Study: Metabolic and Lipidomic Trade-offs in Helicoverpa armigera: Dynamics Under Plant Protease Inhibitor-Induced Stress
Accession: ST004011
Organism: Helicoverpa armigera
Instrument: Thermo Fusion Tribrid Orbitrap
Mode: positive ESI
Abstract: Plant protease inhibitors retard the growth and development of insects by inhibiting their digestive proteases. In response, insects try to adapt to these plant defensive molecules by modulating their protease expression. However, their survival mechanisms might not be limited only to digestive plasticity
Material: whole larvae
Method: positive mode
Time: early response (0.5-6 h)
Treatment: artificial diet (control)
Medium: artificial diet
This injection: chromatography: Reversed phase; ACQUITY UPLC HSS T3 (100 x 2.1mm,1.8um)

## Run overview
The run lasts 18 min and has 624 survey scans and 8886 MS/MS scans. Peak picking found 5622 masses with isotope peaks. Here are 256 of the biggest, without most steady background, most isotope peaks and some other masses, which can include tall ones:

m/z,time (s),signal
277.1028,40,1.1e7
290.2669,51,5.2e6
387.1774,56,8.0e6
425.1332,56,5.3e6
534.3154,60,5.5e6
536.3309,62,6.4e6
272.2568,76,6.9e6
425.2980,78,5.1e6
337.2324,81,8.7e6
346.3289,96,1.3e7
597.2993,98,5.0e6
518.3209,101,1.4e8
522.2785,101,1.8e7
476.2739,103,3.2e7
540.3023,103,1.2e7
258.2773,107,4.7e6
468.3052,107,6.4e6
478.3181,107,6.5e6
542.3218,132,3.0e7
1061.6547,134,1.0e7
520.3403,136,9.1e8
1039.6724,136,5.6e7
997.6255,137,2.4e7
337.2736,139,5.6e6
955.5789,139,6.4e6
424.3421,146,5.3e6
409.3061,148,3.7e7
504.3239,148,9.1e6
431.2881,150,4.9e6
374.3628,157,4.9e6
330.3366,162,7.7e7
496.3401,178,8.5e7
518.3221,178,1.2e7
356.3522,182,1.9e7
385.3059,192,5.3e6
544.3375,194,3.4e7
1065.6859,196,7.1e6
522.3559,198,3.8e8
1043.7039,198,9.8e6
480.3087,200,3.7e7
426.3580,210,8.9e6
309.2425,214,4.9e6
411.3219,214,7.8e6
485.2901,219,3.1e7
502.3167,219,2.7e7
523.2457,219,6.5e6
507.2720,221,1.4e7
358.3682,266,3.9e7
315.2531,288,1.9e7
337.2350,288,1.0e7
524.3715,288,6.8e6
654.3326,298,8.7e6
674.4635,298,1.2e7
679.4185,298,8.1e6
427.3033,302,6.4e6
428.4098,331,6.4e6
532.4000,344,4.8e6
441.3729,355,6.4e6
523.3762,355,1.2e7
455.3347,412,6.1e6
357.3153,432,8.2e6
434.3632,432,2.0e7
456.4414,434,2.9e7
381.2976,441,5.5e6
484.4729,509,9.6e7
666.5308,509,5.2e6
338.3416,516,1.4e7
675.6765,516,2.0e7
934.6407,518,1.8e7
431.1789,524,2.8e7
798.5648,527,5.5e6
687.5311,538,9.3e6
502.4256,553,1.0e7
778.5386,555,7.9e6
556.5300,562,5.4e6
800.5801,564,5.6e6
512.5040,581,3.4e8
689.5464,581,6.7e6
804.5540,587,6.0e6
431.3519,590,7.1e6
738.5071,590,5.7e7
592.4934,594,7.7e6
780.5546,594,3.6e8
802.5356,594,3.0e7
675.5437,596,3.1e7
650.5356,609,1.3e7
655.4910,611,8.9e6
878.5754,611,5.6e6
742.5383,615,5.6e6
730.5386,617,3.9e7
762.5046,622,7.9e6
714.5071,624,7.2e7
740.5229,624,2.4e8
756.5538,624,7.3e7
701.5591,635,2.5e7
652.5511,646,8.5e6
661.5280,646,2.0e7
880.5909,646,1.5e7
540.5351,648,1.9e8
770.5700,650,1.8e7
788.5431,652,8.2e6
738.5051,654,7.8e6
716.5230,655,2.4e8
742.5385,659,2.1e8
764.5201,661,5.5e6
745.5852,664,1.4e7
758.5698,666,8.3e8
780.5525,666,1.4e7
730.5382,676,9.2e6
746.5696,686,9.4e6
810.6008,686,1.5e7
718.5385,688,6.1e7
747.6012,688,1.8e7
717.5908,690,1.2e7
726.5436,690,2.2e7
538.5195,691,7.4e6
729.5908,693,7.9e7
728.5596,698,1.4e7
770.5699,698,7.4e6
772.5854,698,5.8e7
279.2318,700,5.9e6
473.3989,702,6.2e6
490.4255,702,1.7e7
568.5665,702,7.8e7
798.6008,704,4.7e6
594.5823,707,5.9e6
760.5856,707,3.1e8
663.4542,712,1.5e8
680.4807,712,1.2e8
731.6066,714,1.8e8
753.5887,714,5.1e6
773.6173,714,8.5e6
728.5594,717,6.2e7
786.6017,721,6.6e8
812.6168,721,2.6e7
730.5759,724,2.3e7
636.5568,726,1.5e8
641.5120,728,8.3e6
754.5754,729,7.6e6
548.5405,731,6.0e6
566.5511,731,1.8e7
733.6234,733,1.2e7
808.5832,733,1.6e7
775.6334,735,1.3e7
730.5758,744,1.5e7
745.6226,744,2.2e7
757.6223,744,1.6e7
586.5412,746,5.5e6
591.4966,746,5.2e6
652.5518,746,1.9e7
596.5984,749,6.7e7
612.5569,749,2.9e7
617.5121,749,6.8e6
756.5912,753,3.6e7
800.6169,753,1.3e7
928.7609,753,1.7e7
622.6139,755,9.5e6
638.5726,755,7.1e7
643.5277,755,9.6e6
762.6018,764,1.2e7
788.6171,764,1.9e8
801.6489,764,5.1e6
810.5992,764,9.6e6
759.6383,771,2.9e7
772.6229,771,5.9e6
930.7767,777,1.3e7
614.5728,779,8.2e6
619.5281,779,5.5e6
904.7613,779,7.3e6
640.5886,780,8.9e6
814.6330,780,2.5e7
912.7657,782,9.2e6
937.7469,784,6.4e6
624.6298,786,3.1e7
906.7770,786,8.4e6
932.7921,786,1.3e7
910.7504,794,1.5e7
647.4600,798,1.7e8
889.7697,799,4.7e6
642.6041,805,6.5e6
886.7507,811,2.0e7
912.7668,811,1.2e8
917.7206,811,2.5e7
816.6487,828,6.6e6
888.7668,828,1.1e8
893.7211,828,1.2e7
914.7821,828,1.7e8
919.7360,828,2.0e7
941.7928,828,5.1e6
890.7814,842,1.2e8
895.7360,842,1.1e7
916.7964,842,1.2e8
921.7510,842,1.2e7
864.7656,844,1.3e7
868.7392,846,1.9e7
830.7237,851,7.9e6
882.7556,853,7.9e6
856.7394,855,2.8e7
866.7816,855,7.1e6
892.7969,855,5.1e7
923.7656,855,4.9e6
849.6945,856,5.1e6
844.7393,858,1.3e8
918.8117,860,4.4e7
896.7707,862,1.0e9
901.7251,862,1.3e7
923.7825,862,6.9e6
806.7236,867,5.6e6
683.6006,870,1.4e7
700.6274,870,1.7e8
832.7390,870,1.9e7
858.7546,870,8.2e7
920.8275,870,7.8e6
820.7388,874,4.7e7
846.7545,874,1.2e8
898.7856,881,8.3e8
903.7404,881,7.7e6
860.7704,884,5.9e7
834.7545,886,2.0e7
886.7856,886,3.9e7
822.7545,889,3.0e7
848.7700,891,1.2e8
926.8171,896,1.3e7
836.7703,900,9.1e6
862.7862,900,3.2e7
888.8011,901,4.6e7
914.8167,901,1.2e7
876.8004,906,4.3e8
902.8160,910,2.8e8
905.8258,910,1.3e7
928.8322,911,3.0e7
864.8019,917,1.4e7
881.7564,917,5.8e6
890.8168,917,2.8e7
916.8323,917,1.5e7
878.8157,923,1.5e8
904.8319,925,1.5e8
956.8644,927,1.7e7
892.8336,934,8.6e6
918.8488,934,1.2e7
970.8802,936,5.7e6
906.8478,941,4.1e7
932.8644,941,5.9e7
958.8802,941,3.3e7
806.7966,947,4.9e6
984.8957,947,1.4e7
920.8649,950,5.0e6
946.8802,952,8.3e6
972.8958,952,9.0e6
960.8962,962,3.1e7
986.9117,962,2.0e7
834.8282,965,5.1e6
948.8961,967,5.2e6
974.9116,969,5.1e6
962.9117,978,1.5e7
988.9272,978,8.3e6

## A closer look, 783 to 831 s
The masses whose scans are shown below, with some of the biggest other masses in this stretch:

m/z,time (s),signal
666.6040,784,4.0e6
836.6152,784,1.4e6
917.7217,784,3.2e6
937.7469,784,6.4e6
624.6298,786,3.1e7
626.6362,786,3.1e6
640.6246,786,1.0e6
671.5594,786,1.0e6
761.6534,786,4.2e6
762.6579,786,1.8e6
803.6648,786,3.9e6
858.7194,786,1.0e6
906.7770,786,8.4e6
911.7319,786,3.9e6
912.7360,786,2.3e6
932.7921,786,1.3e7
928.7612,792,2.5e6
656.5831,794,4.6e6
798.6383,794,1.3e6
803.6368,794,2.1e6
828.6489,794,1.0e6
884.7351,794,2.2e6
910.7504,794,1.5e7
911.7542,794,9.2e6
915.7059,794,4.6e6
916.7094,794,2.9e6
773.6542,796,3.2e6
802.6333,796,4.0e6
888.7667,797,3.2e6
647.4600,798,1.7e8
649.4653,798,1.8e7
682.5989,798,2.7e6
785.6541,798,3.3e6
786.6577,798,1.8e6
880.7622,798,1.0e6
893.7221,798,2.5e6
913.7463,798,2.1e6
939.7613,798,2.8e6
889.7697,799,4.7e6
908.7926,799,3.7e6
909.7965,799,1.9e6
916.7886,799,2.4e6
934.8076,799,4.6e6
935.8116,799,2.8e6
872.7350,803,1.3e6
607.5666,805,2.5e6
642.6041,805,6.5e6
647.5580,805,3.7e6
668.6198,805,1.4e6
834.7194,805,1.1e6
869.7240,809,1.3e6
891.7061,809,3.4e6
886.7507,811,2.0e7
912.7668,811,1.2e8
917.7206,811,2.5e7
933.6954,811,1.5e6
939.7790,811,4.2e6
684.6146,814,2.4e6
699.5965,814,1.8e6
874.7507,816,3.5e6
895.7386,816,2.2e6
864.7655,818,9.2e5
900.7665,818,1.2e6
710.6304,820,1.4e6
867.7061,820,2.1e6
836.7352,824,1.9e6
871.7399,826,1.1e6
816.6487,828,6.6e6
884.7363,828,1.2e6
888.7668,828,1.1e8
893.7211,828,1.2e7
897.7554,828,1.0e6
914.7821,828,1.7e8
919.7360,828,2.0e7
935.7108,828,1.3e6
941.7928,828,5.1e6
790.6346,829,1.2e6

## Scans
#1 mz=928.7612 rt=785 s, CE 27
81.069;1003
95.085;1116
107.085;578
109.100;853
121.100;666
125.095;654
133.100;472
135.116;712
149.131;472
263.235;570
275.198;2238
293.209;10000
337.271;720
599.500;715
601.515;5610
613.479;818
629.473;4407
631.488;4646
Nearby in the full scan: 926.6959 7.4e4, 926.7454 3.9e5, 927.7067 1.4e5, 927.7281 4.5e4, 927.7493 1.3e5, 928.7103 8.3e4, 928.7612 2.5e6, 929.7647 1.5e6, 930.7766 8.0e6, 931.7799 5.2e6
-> Best ion formula, uncertain: C57H102NO8+.
Peak formulas, by exact mass: 81.069: C6H9+ | 95.085: C7H11+ | 107.085: C8H11+ | 109.100: C8H13+ | 121.100: C9H13+ | 125.095: C8H13O+ | 133.100: C10H13+ | 135.116: C10H15+ | 149.131: C11H17+ | 263.235: C18H31O+ | 275.198: C18H27O2+ | 293.209: C18H29O3+ | 337.271: C21H37O3+ | 599.500: C39H67O4+ | 601.515: C39H69O4+ | 613.479: C39H65O5+ | 629.473: C39H65O6+ | 631.488: C39H67O6+

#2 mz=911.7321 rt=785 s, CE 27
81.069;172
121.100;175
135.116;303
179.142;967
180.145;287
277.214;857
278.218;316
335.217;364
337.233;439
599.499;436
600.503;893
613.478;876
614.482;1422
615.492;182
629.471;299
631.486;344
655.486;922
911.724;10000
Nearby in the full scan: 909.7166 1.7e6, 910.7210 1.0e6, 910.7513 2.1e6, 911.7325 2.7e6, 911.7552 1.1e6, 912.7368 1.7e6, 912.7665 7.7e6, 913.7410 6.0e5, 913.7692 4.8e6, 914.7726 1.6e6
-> Best ion formula, uncertain: C55H100NaO8+. (p = 0.58).
Peak formulas, by exact mass: 81.069: C6H9+ | 121.100: C9H13+ | 135.116: C10H15+ | 179.142: C12H19O+ | 277.214: C18H29O2+ | 335.217: C18H32NaO4+ | 337.233: C18H34NaO4+ | 615.492: C37H68NaO5+ | 629.471: C37H66NaO6+ | 631.486: C37H68NaO6+ | 655.486: C39H68NaO6+ | 911.724: C55H100NaO8+ (precursor)

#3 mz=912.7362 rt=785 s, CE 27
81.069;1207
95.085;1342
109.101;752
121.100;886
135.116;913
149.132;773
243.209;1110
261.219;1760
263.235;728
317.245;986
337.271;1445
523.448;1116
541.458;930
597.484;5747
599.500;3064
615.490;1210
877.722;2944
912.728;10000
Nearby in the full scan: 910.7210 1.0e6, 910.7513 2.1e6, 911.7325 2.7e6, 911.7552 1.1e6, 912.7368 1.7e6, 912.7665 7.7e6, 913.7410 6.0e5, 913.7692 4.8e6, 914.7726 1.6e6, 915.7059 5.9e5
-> Best ion formula, uncertain: C55H100NaO8+. The spectrum may be mixed.

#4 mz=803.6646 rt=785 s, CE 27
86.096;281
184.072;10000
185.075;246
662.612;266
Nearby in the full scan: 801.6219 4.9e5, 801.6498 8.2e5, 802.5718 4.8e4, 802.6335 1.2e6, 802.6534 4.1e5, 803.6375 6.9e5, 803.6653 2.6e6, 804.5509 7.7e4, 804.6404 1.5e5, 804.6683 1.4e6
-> Best ion formula, uncertain: C45H92N2O7P+. (p = 0.72).
Peak formulas, by exact mass: 184.072: C5H15NO4P+

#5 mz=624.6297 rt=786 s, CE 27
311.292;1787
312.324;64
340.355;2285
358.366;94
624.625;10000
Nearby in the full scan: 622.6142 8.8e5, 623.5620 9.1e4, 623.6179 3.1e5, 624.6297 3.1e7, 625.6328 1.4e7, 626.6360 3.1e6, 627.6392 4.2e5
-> Likely formula C40H81NO3 ([M+H]+, ion C40H82NO3+). (p = 0.96).
Peak formulas, by exact mass: 311.292: C20H39O2+ | 340.355: C22H46NO+ | 358.366: C22H48NO2+ | 624.625: C40H82NO3+ (precursor)

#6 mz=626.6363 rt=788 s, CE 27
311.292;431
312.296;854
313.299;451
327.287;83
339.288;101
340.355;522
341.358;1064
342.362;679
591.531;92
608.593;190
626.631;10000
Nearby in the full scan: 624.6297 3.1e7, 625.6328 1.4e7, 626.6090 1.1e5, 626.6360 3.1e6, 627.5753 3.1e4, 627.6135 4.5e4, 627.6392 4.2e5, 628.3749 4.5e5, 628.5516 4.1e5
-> Best ion formula, uncertain: C40H82NO3+. What was isolated is the M+2 isotope of that ion.

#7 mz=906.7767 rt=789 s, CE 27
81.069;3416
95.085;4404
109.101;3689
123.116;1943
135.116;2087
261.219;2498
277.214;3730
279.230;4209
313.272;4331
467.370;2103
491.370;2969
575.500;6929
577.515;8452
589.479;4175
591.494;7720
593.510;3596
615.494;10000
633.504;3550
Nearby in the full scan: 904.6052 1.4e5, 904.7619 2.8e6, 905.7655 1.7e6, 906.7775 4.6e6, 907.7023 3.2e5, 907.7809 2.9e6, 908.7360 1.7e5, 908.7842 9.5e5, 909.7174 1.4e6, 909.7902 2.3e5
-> Composition C55H104NO8+; not identified further. (p = 0.98).
Peak formulas, by exact mass: 81.069: C6H9+ | 95.085: C7H11+ | 109.101: C8H13+ | 123.116: C9H15+ | 135.116: C10H15+ | 261.219: C18H29O+ | 277.214: C18H29O2+ | 279.230: C18H31O2+ | 313.272: C19H37O3+ | 467.370: C28H51O5+ | 491.370: C30H51O5+ | 575.500: C37H67O4+ | 577.515: C37H69O4+ | 589.479: C37H65O5+ | 591.494: C37H67O5+ | 593.510: C37H69O5+ | 633.504: C39H69O6+

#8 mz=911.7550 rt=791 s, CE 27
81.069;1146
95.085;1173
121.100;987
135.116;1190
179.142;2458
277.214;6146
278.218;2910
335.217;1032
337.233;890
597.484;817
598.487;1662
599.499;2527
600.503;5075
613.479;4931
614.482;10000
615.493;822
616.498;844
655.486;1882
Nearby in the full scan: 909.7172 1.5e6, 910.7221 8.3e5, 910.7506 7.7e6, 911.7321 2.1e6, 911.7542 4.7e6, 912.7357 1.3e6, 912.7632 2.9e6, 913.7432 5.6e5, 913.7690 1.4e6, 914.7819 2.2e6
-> Composition C57H100NO7+; not identified further. What was isolated is the M+1 isotope of that ion.

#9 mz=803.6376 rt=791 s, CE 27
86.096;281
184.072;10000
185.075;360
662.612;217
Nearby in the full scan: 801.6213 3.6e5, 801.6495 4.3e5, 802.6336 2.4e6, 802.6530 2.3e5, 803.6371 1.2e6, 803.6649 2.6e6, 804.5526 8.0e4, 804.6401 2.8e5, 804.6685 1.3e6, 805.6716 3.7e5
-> Probably PC 37:1, C45H88NO8P, as [M+H]+. What was isolated is the M+1 isotope of that ion. (p = 0.83) The spectrum may be mixed.

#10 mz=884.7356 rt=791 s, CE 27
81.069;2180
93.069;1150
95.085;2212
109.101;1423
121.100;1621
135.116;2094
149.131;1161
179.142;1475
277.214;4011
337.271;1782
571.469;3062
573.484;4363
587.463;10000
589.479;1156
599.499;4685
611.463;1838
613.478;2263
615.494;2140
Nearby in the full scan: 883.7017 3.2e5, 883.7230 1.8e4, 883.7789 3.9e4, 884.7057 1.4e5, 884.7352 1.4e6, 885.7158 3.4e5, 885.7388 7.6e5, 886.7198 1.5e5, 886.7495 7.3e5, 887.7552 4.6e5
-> Best ion formula, uncertain: C55H98NO7+.
Peak formulas, by exact mass: 81.069: C6H9+ | 93.069: C7H9+ | 95.085: C7H11+ | 109.101: C8H13+ | 121.100: C9H13+ | 135.116: C10H15+ | 149.131: C11H17+ | 179.142: C12H19O+ | 277.214: C18H29O2+ | 337.271: C21H37O3+ | 571.469: C37H63O4+ | 573.484: C37H65O4+ | 587.463: C37H63O5+ | 589.479: C37H65O5+ | 599.499: C39H67O4+ | 611.463: C39H63O5+ | 613.478: C39H65O5+ | 615.494: C39H67O5+

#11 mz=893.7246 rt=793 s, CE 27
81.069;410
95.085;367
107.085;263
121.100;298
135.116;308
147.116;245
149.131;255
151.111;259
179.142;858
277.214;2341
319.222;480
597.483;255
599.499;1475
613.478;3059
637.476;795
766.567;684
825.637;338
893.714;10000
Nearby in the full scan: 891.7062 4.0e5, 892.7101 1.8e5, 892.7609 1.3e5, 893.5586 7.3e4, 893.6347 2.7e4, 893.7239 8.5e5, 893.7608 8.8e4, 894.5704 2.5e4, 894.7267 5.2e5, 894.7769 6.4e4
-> Best ion formula, uncertain: C55H98NaO7+.
Peak formulas, by exact mass: 81.069: C6H9+ | 95.085: C7H11+ | 107.085: C8H11+ | 121.100: C9H13+ | 135.116: C10H15+ | 147.116: C11H15+ | 149.131: C11H17+ | 151.111: C10H15O+ | 179.142: C12H19O+ | 277.214: C18H29O2+ | 319.222: C18H32NaO3+ | 637.476: C39H66NaO5+ | 766.567: C46H79NaO7+• | 893.714: C55H98NaO7+ (precursor)

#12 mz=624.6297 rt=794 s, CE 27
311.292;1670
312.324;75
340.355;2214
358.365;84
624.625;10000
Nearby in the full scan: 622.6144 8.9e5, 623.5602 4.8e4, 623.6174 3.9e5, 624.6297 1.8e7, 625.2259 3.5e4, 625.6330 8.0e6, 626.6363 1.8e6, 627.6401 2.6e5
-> Likely formula C40H81NO3 ([M+H]+, ion C40H82NO3+). (p = 0.96).
Peak formulas, by exact mass: 311.292: C20H39O2+ | 340.355: C22H46NO+ | 624.625: C40H82NO3+ (precursor)

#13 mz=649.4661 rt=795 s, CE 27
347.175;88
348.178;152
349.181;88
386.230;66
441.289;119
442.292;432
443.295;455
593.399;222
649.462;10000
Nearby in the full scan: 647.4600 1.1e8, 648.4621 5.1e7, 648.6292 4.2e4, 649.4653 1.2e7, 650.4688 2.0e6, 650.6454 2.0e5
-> Best ion formula, uncertain: C42H64O3P+. What was isolated is the M+2 isotope of that ion.

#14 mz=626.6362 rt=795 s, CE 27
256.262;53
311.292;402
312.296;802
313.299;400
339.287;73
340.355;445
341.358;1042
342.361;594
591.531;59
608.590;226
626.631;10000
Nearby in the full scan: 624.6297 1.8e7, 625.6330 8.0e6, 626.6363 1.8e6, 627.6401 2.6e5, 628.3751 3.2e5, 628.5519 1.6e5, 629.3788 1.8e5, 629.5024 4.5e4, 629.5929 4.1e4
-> Best ion formula, uncertain: C40H82NO3+. What was isolated is the M+2 isotope of that ion.

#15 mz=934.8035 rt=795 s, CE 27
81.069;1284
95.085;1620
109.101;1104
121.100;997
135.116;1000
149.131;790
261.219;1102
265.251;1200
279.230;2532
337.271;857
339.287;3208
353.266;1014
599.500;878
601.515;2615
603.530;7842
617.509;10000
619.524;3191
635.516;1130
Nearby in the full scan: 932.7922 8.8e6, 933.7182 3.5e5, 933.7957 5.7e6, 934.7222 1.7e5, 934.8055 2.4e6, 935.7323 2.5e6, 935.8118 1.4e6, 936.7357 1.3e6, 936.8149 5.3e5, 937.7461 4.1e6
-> Best ion formula, uncertain: C57H108NO8+.
Peak formulas, by exact mass: 81.069: C6H9+ | 95.085: C7H11+ | 109.101: C8H13+ | 121.100: C9H13+ | 135.116: C10H15+ | 149.131: C11H17+ | 261.219: C18H29O+ | 265.251: C18H33O+ | 279.230: C18H31O2+ | 337.271: C21H37O3+ | 339.287: C21H39O3+ | 353.266: C21H37O4+ | 601.515: C39H69O4+ | 603.530: C39H71O4+ | 617.509: C39H69O5+ | 619.524: C39H71O5+

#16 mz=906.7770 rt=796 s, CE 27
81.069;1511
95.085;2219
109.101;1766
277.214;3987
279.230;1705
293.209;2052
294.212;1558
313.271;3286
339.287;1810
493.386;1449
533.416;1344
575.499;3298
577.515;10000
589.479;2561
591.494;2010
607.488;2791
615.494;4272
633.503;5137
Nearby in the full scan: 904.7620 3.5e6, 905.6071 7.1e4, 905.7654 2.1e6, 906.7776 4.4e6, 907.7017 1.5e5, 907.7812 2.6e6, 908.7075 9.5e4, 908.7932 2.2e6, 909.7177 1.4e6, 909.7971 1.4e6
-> Best ion formula, uncertain: C55H104NO8+.
Peak formulas, by exact mass: 81.069: C6H9+ | 95.085: C7H11+ | 109.101: C8H13+ | 277.214: C18H29O2+ | 279.230: C18H31O2+ | 293.209: C18H29O3+ | 313.271: C19H37O3+ | 339.287: C21H39O3+ | 493.386: C30H53O5+ | 533.416: C33H57O5+ | 575.499: C37H67O4+ | 577.515: C37H69O4+ | 589.479: C37H65O5+ | 591.494: C37H67O5+ | 607.488: C37H67O6+ | 633.503: C39H69O6+

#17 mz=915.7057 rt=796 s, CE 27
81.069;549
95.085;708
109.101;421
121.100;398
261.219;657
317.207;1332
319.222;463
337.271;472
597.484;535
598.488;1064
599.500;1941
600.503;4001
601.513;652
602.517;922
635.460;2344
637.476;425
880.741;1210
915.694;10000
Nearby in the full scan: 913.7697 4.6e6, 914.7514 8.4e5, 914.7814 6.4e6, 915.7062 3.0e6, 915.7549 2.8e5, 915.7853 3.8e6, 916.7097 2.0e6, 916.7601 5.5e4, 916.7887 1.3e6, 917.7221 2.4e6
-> Best ion formula, uncertain: C57H96NaO7+. The spectrum may be mixed.
Peak formulas, by exact mass: 81.069: C6H9+ | 95.085: C7H11+ | 109.101: C8H13+ | 121.100: C9H13+ | 261.219: C18H29O+ | 317.207: C18H30NaO3+ | 319.222: C18H32NaO3+ | 337.271: C21H37O3+ | 598.488: C37H67NaO4+• | 601.513: C37H70NaO4+ | 635.460: C39H64NaO5+ | 637.476: C39H66NaO5+ | 915.694: C57H96NaO7+ (precursor)

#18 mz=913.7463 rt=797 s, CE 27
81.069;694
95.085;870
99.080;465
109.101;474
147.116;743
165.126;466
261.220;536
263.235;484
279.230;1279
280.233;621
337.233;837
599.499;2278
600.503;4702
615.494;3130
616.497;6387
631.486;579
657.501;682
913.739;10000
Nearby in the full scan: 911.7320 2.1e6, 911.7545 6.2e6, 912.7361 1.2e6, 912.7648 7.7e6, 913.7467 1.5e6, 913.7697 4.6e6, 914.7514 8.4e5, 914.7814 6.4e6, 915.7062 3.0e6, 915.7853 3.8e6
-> Best ion formula, uncertain: C55H102NaO8+. The spectrum may be mixed.

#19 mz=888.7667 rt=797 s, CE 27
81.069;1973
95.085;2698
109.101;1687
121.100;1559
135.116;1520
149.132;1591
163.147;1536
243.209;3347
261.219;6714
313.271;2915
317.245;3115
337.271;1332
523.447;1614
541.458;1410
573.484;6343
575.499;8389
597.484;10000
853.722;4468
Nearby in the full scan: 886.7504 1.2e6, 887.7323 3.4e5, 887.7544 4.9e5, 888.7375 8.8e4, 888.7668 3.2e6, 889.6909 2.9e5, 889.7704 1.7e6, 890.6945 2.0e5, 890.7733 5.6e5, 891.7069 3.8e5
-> Composition C55H102NO7+; not identified further. (p = 0.96). Class: Glycerolipids.
Peak formulas, by exact mass: 81.069: C6H9+ | 95.085: C7H11+ | 109.101: C8H13+ | 121.100: C9H13+ | 135.116: C10H15+ | 149.132: C11H17+ | 163.147: C12H19+ | 243.209: C18H27+ | 261.219: C18H29O+ | 313.271: C19H37O3+ | 317.245: C21H33O2+ | 337.271: C21H37O3+ | 541.458: C36H61O3+ | 573.484: C37H65O4+ | 575.499: C37H67O4+ | 853.722: C55H97O6+ (H2O + NH3 lost)

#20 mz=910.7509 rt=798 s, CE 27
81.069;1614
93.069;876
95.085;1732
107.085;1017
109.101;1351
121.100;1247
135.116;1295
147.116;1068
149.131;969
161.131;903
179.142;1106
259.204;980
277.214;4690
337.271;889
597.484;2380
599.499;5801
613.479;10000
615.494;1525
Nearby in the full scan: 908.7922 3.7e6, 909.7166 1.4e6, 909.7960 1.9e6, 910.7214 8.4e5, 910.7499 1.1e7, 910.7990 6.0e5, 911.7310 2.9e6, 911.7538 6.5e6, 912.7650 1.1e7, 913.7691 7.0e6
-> Tentative: TG 54:7;O (C57H96O7, [M+NH4]+). Only the total of carbons and double bonds is known. Class: triacylglycerol.
Peak formulas, by exact mass: 107.085: C8H11+ | 109.101: C8H13+ | 121.100: C9H13+ | 135.116: C10H15+ | 147.116: C11H15+ | 149.131: C11H17+ | 161.131: C12H17+ | 259.204: C18H27O+ | 277.214: C18H29O2+ | 337.271: C21H37O3+ | 597.484: C39H65O4+ | 599.499: C39H67O4+ | 613.479: C39H65O5+ | 615.494: C39H67O5+

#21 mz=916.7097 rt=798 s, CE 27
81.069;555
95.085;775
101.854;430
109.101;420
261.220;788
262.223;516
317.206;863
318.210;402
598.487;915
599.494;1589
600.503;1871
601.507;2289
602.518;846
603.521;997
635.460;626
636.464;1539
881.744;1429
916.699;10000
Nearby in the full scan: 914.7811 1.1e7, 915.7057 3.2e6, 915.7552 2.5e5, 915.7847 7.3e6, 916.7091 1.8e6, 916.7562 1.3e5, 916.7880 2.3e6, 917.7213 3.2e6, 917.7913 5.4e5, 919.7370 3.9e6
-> Best ion formula, uncertain: C57H96NaO7+. What was isolated is the M+1 isotope of that ion. The spectrum may be mixed.

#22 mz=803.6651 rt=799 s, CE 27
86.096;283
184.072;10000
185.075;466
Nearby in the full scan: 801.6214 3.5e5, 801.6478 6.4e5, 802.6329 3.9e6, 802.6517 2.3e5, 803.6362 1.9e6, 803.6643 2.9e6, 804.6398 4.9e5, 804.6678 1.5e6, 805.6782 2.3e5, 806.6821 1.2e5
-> Best ion formula, uncertain: C45H92N2O7P+. (p = 0.72).
Peak formulas, by exact mass: 184.072: C5H15NO4P+

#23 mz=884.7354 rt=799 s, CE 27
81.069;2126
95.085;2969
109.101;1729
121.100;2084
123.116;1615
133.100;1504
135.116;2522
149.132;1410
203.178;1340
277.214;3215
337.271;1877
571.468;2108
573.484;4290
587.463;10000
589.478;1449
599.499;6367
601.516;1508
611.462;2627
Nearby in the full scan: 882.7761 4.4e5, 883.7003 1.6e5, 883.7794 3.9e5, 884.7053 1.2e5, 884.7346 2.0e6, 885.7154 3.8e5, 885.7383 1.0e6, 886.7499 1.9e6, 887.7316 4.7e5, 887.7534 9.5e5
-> Best ion formula, uncertain: C55H98NO7+.
Peak formulas, by exact mass: 81.069: C6H9+ | 95.085: C7H11+ | 109.101: C8H13+ | 121.100: C9H13+ | 123.116: C9H15+ | 133.100: C10H13+ | 135.116: C10H15+ | 149.132: C11H17+ | 203.178: C15H23+ | 277.214: C18H29O2+ | 337.271: C21H37O3+ | 571.468: C37H63O4+ | 573.484: C37H65O4+ | 587.463: C37H63O5+ | 589.478: C37H65O5+ | 599.499: C39H67O4+ | 601.516: C39H69O4+ | 611.462: C39H63O5+

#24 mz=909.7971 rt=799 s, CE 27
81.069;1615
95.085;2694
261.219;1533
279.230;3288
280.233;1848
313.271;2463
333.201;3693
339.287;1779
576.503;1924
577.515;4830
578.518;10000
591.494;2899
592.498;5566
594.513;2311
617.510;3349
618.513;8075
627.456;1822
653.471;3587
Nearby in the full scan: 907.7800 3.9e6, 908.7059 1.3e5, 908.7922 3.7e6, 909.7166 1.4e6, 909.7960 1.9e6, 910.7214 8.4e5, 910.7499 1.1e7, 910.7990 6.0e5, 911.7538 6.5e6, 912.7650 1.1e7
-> Composition C55H106NO8+; not identified further. What was isolated is the M+1 isotope of that ion.

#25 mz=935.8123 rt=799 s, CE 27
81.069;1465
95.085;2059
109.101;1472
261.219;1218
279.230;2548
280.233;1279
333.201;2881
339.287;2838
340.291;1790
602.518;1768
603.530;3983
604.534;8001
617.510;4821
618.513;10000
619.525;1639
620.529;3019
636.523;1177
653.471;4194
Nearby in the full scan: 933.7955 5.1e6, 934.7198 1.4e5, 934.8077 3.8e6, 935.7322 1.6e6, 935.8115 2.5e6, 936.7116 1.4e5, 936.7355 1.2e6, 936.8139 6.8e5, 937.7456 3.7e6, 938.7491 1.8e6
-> Best ion formula, uncertain: C57H108NO8+. What was isolated is the M+1 isotope of that ion.

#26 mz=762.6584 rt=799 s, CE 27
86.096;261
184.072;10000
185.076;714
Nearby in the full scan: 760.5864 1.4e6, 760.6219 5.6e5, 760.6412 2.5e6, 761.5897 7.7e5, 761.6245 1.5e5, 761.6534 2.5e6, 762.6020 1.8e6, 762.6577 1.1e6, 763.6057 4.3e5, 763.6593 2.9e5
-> Probably SM 38:0;O2, C43H89N2O6P, as [M+H]+. What was isolated is the M+1 isotope of that ion. (p = 0.81) The spectrum may be mixed.

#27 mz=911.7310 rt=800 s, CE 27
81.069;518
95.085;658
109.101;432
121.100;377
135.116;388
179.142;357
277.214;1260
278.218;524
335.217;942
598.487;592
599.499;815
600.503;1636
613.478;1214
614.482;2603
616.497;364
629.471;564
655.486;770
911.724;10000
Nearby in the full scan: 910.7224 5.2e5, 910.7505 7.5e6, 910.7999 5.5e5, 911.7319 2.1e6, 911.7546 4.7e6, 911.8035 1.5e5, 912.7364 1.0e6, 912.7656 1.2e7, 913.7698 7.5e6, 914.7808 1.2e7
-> Best ion formula, uncertain: C55H100NaO8+. The spectrum may be mixed.
Peak formulas, by exact mass: 81.069: C6H9+ | 95.085: C7H11+ | 109.101: C8H13+ | 121.100: C9H13+ | 135.116: C10H15+ | 179.142: C12H19O+ | 277.214: C18H29O2+ | 335.217: C18H32NaO4+ | 614.482: C37H67NaO5+• | 629.471: C37H66NaO6+ | 655.486: C39H68NaO6+ | 911.724: C55H100NaO8+ (precursor)

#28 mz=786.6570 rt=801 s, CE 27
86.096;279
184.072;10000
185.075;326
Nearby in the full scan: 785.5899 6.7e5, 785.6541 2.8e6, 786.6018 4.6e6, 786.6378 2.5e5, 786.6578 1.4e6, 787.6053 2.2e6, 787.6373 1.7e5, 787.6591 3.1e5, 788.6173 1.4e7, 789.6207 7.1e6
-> Probably SM 40:2;O2, C45H89N2O6P, as [M+H]+. What was isolated is the M+1 isotope of that ion. (p = 0.90) The spectrum may be mixed.

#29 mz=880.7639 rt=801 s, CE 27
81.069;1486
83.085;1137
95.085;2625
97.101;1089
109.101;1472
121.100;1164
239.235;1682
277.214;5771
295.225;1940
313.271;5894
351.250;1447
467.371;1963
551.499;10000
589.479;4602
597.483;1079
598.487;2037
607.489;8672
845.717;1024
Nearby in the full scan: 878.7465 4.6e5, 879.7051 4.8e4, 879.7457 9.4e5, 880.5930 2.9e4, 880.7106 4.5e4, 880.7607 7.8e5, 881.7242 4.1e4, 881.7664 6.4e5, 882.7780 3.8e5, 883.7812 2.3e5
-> Best ion formula, uncertain: C53H102NO8+.
Peak formulas, by exact mass: 81.069: C6H9+ | 83.085: C6H11+ | 95.085: C7H11+ | 97.101: C7H13+ | 109.101: C8H13+ | 121.100: C9H13+ | 239.235: C16H31O+ | 277.214: C18H29O2+ | 295.225: C18H31O3+ | 313.271: C19H37O3+ | 351.250: C21H35O4+ | 467.371: C28H51O5+ | 551.499: C35H67O4+ | 607.489: C37H67O6+ | 845.717: C53H97O7+ (H2O + NH3 lost)

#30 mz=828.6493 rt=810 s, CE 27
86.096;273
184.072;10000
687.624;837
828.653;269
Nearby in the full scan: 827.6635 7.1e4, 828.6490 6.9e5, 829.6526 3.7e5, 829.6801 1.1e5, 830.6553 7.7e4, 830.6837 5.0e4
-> Composition C47H91NO8P+; not identified further. (p = 0.98). Class: Glycerophospholipids.
Peak formulas, by exact mass: 184.072: C5H15NO4P+ | 687.624: C45H83O4+

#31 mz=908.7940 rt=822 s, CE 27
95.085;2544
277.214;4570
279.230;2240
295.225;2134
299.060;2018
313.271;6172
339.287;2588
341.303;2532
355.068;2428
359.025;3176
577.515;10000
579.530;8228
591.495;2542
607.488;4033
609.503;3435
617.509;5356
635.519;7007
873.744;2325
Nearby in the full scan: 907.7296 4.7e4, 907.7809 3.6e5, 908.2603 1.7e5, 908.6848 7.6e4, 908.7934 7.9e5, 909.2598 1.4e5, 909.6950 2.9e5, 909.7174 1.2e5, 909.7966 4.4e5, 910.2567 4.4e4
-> Best ion formula, uncertain: C55H106NO8+.
Peak formulas, by exact mass: 95.085: C7H11+ | 277.214: C18H29O2+ | 279.230: C18H31O2+ | 295.225: C18H31O3+ | 313.271: C19H37O3+ | 339.287: C21H39O3+ | 341.303: C21H41O3+ | 577.515: C37H69O4+ | 579.530: C37H71O4+ | 591.495: C37H67O5+ | 607.488: C37H67O6+ | 609.503: C37H69O6+ | 635.519: C39H71O6+

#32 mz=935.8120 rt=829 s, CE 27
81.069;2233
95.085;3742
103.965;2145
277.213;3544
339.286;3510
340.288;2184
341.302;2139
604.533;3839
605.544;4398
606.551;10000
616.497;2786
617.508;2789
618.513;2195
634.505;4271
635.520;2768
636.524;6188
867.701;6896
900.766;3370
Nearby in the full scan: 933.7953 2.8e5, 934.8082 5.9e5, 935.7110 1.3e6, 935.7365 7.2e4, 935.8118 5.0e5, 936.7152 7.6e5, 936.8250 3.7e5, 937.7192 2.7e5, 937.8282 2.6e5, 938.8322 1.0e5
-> Best ion formula, uncertain: C57H108NO8+. What was isolated is the M+1 isotope of that ion. The spectrum may be mixed.

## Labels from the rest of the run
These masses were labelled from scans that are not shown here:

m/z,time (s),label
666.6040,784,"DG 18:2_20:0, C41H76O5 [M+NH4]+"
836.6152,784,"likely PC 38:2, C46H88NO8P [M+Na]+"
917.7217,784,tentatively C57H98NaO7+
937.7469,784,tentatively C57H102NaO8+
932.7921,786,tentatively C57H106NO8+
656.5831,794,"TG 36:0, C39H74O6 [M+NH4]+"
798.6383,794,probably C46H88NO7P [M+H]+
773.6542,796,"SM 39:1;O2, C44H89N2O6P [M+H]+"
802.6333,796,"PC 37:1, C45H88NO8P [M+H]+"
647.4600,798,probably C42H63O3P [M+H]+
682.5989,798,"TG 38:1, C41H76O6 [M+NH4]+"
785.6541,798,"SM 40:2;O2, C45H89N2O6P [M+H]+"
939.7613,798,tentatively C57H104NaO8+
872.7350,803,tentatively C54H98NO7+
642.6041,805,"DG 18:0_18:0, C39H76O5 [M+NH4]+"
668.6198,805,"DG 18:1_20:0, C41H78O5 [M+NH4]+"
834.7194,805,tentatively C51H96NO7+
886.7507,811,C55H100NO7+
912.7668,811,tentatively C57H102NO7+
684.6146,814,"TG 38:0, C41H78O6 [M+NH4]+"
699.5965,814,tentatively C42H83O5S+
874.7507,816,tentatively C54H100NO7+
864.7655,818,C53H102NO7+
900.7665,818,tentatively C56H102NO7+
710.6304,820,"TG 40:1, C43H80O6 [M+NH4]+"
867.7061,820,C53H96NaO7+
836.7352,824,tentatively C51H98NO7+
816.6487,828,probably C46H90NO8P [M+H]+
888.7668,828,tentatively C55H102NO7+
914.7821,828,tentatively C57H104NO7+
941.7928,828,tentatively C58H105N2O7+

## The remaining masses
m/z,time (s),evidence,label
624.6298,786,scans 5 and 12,probably C40H81NO3 [M+H]+
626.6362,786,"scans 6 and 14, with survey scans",probably an isotope peak of 624.6298
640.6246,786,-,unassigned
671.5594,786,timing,probably [M+Na]+ of the molecule that gives 666.6040 (DG 18:2_20:0)
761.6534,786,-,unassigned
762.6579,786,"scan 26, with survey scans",probably an isotope peak of 761.6534
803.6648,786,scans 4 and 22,tentatively C45H92N2O7P+
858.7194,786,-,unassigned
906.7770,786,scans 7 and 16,C55H104NO8+
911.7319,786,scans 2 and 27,tentatively C55H100NaO8+
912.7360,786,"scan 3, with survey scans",probably an isotope peak of 911.7319
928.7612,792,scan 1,tentatively C57H102NO8+
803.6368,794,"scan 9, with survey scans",probably an isotope peak of 802.6333
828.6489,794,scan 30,C47H91NO8P+
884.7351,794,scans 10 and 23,tentatively C55H98NO7+
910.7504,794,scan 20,"tentatively TG 54:7;O or an isomer, C57H96O7 [M+NH4]+"
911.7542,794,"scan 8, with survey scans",probably an isotope peak of 910.7504
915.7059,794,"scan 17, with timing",probably [M+Na]+ of the molecule that gives 910.7504 (tentatively TG 54:7;O or an isomer)
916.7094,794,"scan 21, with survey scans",probably an isotope peak of 915.7059
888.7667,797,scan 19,C55H102NO7+
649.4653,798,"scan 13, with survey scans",probably an isotope peak of 647.4600
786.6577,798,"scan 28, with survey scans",probably an isotope peak of 785.6541
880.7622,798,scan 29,tentatively C53H102NO8+
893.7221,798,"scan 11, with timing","tentatively C55H98NaO7+, though it may just be [M+H]+ of the molecule that gives 910.7504 (tentatively TG 54:7;O or an isomer)"
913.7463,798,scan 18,tentatively C55H102NaO8+ (the spectrum may be mixed)
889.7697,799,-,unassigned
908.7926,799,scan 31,tentatively C55H106NO8+
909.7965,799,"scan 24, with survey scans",probably an isotope peak of 908.7926
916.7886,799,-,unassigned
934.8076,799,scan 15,tentatively C57H108NO8+
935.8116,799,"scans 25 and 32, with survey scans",probably an isotope peak of 934.8076
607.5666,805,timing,probably [M+H-H2O]+ of the molecule that gives 642.6041 (DG 18:0_18:0)
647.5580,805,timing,probably [M+Na]+ of the molecule that gives 642.6041 (DG 18:0_18:0)
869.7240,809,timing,probably [M+H]+ of the molecule that gives 886.7507 (C55H96O7)
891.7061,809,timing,probably [M+Na]+ of the molecule that gives 886.7507 (C55H96O7)
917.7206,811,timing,probably [M+Na]+ of the molecule that gives 912.7668 (tentatively C57H98O7)
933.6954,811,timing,probably [M+K]+ of the molecule that gives 912.7668 (tentatively C57H98O7)
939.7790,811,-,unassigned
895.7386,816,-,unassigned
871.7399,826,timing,probably [M+H]+ of the molecule that gives 888.7668 (tentatively C55H98O7)
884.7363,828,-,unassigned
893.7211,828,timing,probably [M+Na]+ of the molecule that gives 888.7668 (tentatively C55H98O7)
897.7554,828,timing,probably [M+H]+ of the molecule that gives 914.7821 (tentatively C57H100O7)
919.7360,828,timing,probably [M+Na]+ of the molecule that gives 914.7821 (tentatively C57H100O7)
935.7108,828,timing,probably [M+K]+ of the molecule that gives 914.7821 (tentatively C57H100O7)
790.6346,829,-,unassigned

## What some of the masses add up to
- At 784 s, 2 masses probably come from one molecule, DG 18:2_20:0 (C41H76O5): 666.6040 [M+NH4]+ and 671.5594 [M+Na]+.
- At 794 s, 2 masses probably come from one molecule, tentatively TG 54:7;O or an isomer (C57H96O7): 910.7504 [M+NH4]+ and 915.7059 [M+Na]+.
- At 805 s, 3 masses probably come from one molecule, DG 18:0_18:0 (C39H76O5): 642.6041 [M+NH4]+, 647.5580 [M+Na]+ and 607.5666 [M+H-H2O]+.
- At 811 s, 3 masses probably come from one molecule, C57H98O7: 912.7668 [M+NH4]+, 917.7206 [M+Na]+ and 933.6954 [M+K]+.
- At 811 s, 3 masses probably come from one molecule, C55H96O7: 886.7507 [M+NH4]+, 869.7240 [M+H]+ and 891.7061 [M+Na]+.
- At 828 s, 4 masses probably come from one molecule, C57H100O7: 914.7821 [M+NH4]+, 897.7554 [M+H]+, 919.7360 [M+Na]+ and 935.7108 [M+K]+.
- At 828 s, 3 masses probably come from one molecule, C55H98O7: 888.7668 [M+NH4]+, 871.7399 [M+H]+ and 893.7211 [M+Na]+.